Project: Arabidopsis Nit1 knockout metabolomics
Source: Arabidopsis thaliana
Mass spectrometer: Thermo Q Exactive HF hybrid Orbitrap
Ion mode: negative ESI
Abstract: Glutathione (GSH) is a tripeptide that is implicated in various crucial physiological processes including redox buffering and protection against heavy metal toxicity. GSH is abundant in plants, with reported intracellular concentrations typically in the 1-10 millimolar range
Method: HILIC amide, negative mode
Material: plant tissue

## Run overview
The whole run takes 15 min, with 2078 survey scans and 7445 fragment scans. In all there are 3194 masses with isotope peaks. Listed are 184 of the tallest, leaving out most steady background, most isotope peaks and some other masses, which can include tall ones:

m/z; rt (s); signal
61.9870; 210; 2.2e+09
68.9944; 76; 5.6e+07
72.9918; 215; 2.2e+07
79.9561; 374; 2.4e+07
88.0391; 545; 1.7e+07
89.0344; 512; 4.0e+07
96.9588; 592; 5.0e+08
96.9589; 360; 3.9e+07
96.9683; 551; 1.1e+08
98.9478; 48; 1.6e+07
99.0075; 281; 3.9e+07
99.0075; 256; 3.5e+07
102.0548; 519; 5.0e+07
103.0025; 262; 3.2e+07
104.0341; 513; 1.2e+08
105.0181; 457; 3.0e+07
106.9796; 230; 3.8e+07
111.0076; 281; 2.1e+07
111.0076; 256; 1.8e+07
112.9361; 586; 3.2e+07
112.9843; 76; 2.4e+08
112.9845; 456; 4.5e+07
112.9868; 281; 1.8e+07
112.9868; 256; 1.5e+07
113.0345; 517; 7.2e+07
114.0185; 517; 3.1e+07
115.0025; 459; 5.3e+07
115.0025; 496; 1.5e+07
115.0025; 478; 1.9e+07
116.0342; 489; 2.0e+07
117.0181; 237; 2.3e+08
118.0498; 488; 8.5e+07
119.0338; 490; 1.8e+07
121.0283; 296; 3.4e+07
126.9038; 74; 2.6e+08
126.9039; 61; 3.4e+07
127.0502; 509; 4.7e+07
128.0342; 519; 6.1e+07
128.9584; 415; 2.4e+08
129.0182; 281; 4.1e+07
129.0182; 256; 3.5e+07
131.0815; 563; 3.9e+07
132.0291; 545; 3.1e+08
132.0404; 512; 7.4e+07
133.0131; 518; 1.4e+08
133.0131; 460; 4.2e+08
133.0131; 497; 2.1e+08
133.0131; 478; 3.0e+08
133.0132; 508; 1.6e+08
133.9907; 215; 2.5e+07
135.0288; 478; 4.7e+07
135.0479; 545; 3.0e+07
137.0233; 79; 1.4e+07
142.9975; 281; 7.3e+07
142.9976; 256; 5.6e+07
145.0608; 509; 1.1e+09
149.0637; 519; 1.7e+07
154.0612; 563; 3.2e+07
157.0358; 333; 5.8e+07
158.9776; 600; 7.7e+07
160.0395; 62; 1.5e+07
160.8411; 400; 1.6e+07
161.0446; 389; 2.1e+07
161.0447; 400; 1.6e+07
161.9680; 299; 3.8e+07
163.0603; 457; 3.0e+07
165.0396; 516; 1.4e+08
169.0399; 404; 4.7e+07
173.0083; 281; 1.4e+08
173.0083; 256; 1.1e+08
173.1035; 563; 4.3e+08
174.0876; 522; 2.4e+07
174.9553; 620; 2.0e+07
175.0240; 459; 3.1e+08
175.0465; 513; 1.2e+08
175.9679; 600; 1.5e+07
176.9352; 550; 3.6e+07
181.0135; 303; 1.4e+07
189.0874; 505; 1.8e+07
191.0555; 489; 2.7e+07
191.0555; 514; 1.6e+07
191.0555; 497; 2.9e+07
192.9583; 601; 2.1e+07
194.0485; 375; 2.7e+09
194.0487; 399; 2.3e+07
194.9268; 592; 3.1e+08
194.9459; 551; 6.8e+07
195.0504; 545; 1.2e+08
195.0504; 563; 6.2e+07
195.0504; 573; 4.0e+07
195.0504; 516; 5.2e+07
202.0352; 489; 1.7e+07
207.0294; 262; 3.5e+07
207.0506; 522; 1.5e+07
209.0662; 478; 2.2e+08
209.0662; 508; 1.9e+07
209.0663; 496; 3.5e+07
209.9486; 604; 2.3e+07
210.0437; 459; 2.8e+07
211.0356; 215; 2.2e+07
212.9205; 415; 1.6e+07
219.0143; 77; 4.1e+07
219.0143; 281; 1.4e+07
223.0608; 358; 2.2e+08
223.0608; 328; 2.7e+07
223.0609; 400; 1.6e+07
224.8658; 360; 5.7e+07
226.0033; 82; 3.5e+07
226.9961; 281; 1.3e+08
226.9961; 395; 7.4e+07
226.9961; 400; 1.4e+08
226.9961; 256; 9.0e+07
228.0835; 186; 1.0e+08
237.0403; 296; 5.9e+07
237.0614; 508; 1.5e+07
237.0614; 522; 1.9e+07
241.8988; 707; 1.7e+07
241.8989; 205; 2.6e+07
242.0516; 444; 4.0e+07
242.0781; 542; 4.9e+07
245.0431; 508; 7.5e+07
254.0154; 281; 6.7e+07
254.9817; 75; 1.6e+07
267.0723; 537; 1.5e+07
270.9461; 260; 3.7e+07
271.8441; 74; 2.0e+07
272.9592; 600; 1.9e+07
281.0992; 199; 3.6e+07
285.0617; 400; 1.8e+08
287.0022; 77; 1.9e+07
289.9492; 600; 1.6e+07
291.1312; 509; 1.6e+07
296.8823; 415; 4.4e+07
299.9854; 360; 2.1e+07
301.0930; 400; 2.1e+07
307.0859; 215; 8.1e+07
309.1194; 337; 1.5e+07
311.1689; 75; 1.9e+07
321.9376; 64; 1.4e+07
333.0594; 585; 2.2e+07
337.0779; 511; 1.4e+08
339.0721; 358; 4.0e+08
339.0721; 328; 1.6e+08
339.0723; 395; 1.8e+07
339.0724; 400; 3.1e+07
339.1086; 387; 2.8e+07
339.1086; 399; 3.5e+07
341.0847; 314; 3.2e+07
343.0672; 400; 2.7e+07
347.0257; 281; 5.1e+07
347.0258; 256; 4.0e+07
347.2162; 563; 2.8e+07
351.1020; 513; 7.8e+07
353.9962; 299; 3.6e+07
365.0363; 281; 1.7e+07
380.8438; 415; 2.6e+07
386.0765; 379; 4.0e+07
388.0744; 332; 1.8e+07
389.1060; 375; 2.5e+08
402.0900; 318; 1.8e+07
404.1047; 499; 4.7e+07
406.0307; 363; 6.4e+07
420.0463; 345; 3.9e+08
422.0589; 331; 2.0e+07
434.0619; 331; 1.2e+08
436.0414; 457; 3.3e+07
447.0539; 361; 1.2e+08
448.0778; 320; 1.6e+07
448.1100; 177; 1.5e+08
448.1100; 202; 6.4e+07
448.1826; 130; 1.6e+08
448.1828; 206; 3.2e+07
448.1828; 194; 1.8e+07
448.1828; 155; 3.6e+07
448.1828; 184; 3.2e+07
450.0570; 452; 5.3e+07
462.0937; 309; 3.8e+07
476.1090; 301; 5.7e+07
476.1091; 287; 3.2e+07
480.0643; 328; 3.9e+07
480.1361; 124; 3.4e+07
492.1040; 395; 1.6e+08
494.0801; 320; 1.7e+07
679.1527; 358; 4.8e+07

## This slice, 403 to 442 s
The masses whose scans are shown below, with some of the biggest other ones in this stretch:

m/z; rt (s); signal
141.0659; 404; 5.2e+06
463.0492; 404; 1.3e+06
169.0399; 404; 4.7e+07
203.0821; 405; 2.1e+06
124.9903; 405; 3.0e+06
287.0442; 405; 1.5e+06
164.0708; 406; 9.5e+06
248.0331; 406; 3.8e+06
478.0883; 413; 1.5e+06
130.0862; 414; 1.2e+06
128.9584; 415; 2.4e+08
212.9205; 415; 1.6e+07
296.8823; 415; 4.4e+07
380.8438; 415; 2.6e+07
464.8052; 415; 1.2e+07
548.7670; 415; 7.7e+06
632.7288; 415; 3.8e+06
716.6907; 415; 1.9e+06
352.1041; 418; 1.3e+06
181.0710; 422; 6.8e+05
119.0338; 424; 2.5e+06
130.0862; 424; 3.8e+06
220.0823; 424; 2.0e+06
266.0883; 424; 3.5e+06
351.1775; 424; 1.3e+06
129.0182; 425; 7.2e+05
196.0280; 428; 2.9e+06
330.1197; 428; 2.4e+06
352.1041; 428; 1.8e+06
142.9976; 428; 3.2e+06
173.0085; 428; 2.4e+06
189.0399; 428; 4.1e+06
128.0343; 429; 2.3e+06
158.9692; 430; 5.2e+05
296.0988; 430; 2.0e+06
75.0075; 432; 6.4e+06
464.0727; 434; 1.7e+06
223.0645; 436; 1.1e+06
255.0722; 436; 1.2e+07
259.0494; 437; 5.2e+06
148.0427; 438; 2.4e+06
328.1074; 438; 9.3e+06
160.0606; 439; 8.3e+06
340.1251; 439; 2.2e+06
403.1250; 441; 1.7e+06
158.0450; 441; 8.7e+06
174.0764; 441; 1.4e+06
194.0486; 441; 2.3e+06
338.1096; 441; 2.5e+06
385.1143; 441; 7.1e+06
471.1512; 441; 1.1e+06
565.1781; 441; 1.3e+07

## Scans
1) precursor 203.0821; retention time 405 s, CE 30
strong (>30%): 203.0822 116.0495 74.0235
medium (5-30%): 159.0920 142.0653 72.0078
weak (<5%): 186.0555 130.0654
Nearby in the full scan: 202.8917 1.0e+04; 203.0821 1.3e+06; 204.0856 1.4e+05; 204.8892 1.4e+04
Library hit: Tryptophan; C11H12N2O2; [M-H]-; NC(Cc1c[nH]c2ccccc12)C(=O)O. Regioisomers cannot be ruled out by MS2. Belongs to Organoheterocyclic compounds / Indoles and derivatives.

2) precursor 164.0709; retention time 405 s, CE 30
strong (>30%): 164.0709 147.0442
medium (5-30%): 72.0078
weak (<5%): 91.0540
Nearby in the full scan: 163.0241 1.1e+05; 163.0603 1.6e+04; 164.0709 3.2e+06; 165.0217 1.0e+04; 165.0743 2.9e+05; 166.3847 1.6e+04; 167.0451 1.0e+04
Phenylalanine, NC(Cc1ccccc1)C(=O)O; C9H11NO2, [M-H]-. No standard was run. Likely class: Carboxylic acids and derivatives.
Structure candidates for C9H11NO2 [M-H]-, most likely first: 0.97 Phenylalanine, NC(Cc1ccccc1)C(=O)O | 0.03 something else

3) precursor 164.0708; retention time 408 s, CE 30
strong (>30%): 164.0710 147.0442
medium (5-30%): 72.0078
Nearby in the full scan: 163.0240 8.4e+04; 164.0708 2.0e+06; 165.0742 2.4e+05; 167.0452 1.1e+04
Phenylalanine, NC(Cc1ccccc1)C(=O)O; C9H11NO2, [M-H]-. No standard was run. Likely class: Carboxylic acids and derivatives.
Structure candidates for C9H11NO2 [M-H]-, most likely first: 0.97 Phenylalanine, NC(Cc1ccccc1)C(=O)O | 0.03 something else

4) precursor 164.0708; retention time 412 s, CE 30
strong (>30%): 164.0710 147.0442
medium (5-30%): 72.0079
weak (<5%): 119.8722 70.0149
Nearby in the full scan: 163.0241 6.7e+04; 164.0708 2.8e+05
Fragments: 147.0442 C9H7O2-, 72.0079 C2H2NO2-. C9H10NO2-; most likely C9H11NO2 as [M-H]-. No structure assigned.
Structure candidates for C9H11NO2 [M-H]-, most likely first: 0.14 Phenylalanine, NC(Cc1ccccc1)C(=O)O | 0.86 something else

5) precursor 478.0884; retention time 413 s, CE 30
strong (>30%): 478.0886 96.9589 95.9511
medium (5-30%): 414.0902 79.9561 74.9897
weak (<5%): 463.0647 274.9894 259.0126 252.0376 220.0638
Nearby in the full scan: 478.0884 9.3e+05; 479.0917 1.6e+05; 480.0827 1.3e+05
Marker ions: 96.9589 hydrogen sulfate. Putatively Glucoibarin (C15H29NO10S3, [M-H]-): C[S+]([O-])CCCCCCCC(=NOS(=O)(=O)O)SC1OC(CO)C(O)C(O)C1O

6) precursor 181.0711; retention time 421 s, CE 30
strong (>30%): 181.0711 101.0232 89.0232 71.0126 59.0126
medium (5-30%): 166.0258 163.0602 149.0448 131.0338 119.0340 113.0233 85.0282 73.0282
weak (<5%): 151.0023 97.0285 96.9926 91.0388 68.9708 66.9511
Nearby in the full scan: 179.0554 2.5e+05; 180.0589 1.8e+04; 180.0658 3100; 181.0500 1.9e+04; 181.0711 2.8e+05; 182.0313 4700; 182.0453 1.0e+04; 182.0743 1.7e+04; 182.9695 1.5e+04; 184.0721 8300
[M-H]- of C6H14O6. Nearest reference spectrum Mannitol, OCC(O)C(O)C(O)C(O)CO; the fit is partial, so an isomer is as likely. Isomers are not excluded.

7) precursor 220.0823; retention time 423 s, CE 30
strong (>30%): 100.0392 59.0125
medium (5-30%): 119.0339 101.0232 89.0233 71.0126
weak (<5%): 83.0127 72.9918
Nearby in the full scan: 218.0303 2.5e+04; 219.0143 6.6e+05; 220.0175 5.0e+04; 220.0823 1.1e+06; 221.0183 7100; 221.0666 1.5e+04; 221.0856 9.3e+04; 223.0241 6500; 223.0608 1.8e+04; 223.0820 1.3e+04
N-acetylglucosamine, C8H15NO6, [M-H]-, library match (level 2). SMILES CC(O)=NC1C(O)OC(CO)C(O)C1O Could also be N-Acetyl-D-Mannosamine (CC(=O)NC(C=O)C(O)C(O)C(O)CO).

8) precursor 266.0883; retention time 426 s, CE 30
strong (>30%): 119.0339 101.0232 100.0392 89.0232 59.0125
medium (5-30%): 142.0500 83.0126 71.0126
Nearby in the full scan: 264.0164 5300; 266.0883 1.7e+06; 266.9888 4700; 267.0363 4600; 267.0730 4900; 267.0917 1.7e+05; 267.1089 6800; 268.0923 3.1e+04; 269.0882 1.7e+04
Comes out with scan 7, and together they fit one molecule, C8H15NO6, as [M-H]- there and [M+HCOO]- here. Marker ions: 59.0125 acetate or sugar cross-ring ion. N-acetylglucosamine, C8H15NO6, [M+HCOO]-, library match (level 2). SMILES CC(O)=NC1C(O)OC(CO)C(O)C1O The isomer N-Acetyl-D-Mannosamine (CC(=O)NC(C=O)C(O)C(O)C(O)CO) fits about as well. (Organic oxygen compounds > Organooxygen compounds)

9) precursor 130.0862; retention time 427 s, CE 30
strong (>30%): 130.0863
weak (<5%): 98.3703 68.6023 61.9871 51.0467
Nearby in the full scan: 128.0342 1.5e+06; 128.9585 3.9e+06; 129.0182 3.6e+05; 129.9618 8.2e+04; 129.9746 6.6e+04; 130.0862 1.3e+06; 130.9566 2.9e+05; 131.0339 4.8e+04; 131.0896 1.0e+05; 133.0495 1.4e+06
Composition C6H12NO2-; not identified further. A better scan would help confirm this.

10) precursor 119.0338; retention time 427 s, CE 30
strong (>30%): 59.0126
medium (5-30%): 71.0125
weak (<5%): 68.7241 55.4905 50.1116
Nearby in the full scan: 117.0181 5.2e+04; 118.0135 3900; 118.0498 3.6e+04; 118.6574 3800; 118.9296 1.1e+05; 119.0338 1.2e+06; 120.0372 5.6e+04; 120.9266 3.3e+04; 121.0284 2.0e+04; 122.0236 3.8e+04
Comes out with scan 7, which has this ion among its fragments, so it may be a piece broken off in the ion source. From this scan alone: Mass differences fit C2H4O2 to 59.0126. Fragments: 71.0125 C3H3O2-, 59.0126 C2H3O2-. Composition C4H7O4-; not identified further.

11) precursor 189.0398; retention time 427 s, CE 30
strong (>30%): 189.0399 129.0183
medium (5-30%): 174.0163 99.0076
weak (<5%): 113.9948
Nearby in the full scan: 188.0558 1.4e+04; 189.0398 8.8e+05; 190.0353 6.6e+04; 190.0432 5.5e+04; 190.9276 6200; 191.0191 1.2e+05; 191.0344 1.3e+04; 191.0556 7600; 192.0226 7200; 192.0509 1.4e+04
Fragment formulas: 129.0183 C5H5O4-, 99.0076 C4H3O3-. Composition C7H9O6-; not identified further.

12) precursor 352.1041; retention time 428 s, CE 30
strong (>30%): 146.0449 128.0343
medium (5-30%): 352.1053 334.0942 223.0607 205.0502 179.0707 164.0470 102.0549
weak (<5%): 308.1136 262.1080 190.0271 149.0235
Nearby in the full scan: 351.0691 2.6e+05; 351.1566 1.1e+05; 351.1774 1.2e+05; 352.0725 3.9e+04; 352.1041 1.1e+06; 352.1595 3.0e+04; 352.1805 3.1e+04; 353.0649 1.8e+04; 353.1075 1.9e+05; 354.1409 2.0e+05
C16H18NO8-; most likely C16H19NO8 as [M-H]-. No structure assigned. Likely class: Carboxylic acids and derivatives.
Structure candidates for C16H19NO8 [M-H]-, most likely first: 0.19 COc1cc(C=CC(=O)NC(CCC(=O)O)C(=O)O)cc(OC)c1O (in silico) | 0.81 something else

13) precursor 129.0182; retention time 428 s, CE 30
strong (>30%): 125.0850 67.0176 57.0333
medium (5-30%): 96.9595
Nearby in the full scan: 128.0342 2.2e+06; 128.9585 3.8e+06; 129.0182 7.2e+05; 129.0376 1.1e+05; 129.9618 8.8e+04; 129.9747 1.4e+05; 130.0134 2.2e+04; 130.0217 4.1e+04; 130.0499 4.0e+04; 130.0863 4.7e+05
Composition C5H5O4-; not identified further.

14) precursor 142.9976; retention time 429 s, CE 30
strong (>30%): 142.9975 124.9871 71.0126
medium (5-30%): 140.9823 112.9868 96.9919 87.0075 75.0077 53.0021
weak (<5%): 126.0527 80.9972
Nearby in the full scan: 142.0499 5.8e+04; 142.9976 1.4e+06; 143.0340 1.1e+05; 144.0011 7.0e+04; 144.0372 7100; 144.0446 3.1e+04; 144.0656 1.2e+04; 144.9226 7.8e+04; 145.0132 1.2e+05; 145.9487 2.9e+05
Composition C5H3O5-; not identified further.

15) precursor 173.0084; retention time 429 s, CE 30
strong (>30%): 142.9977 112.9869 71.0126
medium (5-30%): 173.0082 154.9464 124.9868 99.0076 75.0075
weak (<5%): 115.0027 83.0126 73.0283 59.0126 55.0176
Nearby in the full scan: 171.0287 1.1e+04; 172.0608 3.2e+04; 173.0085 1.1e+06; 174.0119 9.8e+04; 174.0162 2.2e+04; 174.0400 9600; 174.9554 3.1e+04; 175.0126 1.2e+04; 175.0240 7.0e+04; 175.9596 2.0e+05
[M-H]- of Dehydroascorbic acid (C6H6O6); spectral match. O=C1OC(C(O)CO)C(=O)C1=O. Class: Organoheterocyclic compounds / Lactones.

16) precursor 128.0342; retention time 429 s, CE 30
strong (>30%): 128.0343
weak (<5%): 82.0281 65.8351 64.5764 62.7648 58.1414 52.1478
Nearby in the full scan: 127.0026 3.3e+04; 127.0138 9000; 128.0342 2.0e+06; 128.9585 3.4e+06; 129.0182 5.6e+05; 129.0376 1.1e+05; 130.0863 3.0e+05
Mass differences fit CH2O2 to 82.0281. Composition C5H6NO3-; not identified further. A better scan would help confirm this.

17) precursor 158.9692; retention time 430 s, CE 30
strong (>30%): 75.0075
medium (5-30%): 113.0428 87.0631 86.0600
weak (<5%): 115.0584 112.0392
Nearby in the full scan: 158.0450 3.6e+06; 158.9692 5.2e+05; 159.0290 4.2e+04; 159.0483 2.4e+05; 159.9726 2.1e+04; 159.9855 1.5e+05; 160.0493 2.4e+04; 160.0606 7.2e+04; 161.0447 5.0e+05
Small ions: 75.0075 C2H3O3-.

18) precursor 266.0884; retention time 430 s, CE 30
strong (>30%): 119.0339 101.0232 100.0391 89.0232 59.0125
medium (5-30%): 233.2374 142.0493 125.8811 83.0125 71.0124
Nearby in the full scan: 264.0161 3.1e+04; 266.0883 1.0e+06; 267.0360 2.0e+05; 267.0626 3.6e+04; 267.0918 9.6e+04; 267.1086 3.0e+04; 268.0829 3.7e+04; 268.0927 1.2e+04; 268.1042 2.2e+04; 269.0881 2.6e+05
Comes out with scan 7, and together they fit one molecule, C8H15NO6, as [M-H]- there and [M+HCOO]- here. Marker ions: 59.0125 acetate or sugar cross-ring ion. Neutral formula C8H15NO6 ([M+HCOO]-); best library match N-acetylglucosamine, SMILES O1C(O)C(N=C(C)O)C(O)C(O)C1CO. The isomer N-Acetyl-D-Mannosamine (CC(=O)NC(C=O)C(O)C(O)C(O)CO) fits about as well.

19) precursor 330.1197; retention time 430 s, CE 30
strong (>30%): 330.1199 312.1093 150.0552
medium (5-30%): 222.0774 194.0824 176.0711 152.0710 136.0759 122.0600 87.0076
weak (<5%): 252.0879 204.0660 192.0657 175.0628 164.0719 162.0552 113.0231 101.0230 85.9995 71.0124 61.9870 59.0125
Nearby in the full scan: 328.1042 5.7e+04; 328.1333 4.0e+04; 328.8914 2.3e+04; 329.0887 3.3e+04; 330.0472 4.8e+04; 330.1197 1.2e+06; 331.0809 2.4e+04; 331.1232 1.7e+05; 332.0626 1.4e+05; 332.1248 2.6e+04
Fragments: 176.0711 C10H10NO2-, 152.0710 C8H10NO2-, 150.0552 C8H8NO2-, 136.0759 C8H10NO-, 122.0600 C7H8NO-, 87.0076 C3H3O3-. C14H20NO8-; most likely C14H21NO8 as [M-H]-. No structure assigned. Likely class: Pyridines and derivatives.
Structure candidates for C14H21NO8 [M-H]-, most likely first: 0.26 Pyridoxine + O-Hex, Cc1ncc(COC2OC(CO)C(O)C(O)C2O)c(CO)c1O | 0.12 Cc1ncc(COC2(CO)OC(CO)C(O)C2O)c(CO)c1O | 0.07 Cc1ncc(COCC2OC(O)C(O)C(O)C2O)c(CO)c1O | 0.55 something else

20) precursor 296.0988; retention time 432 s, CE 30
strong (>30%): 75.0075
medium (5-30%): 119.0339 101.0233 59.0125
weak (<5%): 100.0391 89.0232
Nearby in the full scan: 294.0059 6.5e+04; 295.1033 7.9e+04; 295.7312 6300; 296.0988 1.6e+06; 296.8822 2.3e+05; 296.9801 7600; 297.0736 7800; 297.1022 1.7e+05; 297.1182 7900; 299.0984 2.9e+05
Assigned ions: 119.0339 C4H7O4-, 101.0233 C4H5O3-, 75.0075 C2H3O3-, 59.0125 C2H3O2-. C10H18NO9-; most likely C10H19NO9 as [M-H]-. No structure assigned.

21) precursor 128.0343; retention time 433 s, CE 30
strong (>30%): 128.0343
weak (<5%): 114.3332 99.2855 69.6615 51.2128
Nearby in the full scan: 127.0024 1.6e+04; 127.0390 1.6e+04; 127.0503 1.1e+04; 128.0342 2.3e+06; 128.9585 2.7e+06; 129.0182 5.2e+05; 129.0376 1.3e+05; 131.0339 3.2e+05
Tentative composition C5H6NO3-. A better scan would help confirm this.

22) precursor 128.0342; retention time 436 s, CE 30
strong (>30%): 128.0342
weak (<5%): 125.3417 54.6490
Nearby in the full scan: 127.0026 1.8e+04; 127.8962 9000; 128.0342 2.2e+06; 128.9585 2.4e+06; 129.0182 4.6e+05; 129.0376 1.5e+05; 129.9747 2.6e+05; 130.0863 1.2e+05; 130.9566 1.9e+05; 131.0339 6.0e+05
Tentative composition C5H6NO3-. A better scan would help confirm this.

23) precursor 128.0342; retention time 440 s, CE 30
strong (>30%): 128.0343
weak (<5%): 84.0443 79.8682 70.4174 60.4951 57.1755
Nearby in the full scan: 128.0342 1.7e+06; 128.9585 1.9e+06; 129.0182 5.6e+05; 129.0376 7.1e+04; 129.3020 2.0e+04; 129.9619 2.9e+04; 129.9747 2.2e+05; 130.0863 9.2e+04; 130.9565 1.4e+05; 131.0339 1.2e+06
Mass differences fit CO2 to 84.0443. Composition C5H6NO3-; not identified further. A better scan would help confirm this.

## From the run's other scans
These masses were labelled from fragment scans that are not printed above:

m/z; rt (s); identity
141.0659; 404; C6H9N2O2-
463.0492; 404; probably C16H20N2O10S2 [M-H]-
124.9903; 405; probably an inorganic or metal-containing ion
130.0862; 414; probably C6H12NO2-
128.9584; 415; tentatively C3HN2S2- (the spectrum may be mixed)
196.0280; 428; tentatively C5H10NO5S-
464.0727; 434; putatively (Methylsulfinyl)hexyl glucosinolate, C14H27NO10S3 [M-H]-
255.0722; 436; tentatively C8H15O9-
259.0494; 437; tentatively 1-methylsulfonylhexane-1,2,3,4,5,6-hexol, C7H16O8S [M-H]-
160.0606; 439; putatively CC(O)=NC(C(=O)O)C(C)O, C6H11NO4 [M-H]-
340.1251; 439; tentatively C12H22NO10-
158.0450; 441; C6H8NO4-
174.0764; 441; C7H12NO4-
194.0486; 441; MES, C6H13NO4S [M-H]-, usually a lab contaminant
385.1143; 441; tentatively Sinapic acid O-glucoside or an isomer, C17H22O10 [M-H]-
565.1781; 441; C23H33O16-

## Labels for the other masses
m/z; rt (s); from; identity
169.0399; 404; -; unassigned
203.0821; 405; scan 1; putatively Tryptophan, C11H12N2O2 [M-H]-
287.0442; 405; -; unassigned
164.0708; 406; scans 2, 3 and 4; Phenylalanine, C9H11NO2 [M-H]-
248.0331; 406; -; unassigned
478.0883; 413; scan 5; putatively Glucoibarin, C15H29NO10S3 [M-H]-
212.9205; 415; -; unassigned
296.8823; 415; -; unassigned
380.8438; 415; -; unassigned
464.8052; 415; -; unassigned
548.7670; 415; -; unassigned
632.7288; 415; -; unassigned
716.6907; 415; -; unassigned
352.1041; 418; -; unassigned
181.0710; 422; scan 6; tentatively Mannitol or an isomer, C6H14O6 [M-H]-
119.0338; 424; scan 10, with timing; C4H7O4-, probably an in-source fragment of the molecule that gives 266.0883 (putatively N-acetylglucosamine or an isomer)
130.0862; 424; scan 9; probably C6H12NO2-
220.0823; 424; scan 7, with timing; probably [M-H]- of the molecule that gives 266.0883 (putatively N-acetylglucosamine or an isomer)
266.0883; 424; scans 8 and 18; putatively N-acetylglucosamine or an isomer, C8H15NO6 [M+HCOO]-
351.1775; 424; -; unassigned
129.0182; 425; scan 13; C5H5O4-
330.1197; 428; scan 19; probably C14H21NO8 [M-H]-
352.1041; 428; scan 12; probably C16H19NO8 [M-H]-
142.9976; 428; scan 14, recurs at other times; C5H3O5- (perhaps background, or a peak's tail)
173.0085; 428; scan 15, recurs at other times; putatively Dehydroascorbic acid, C6H6O6 [M-H]- (perhaps background, or a peak's tail)
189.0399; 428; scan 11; C7H9O6-
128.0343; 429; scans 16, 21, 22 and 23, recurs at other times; probably C5H6NO3- (perhaps background, or a peak's tail)
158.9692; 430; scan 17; unassigned
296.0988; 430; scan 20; probably C10H19NO9 [M-H]-
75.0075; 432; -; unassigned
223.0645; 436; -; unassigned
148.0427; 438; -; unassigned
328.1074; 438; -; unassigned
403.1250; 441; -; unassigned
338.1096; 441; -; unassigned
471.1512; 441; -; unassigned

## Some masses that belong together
- At 424 s, 3 masses probably come from one molecule, putatively N-acetylglucosamine or an isomer (C8H15NO6): 266.0883 [M+HCOO]-, 220.0823 [M-H]- and 119.0338 fragment.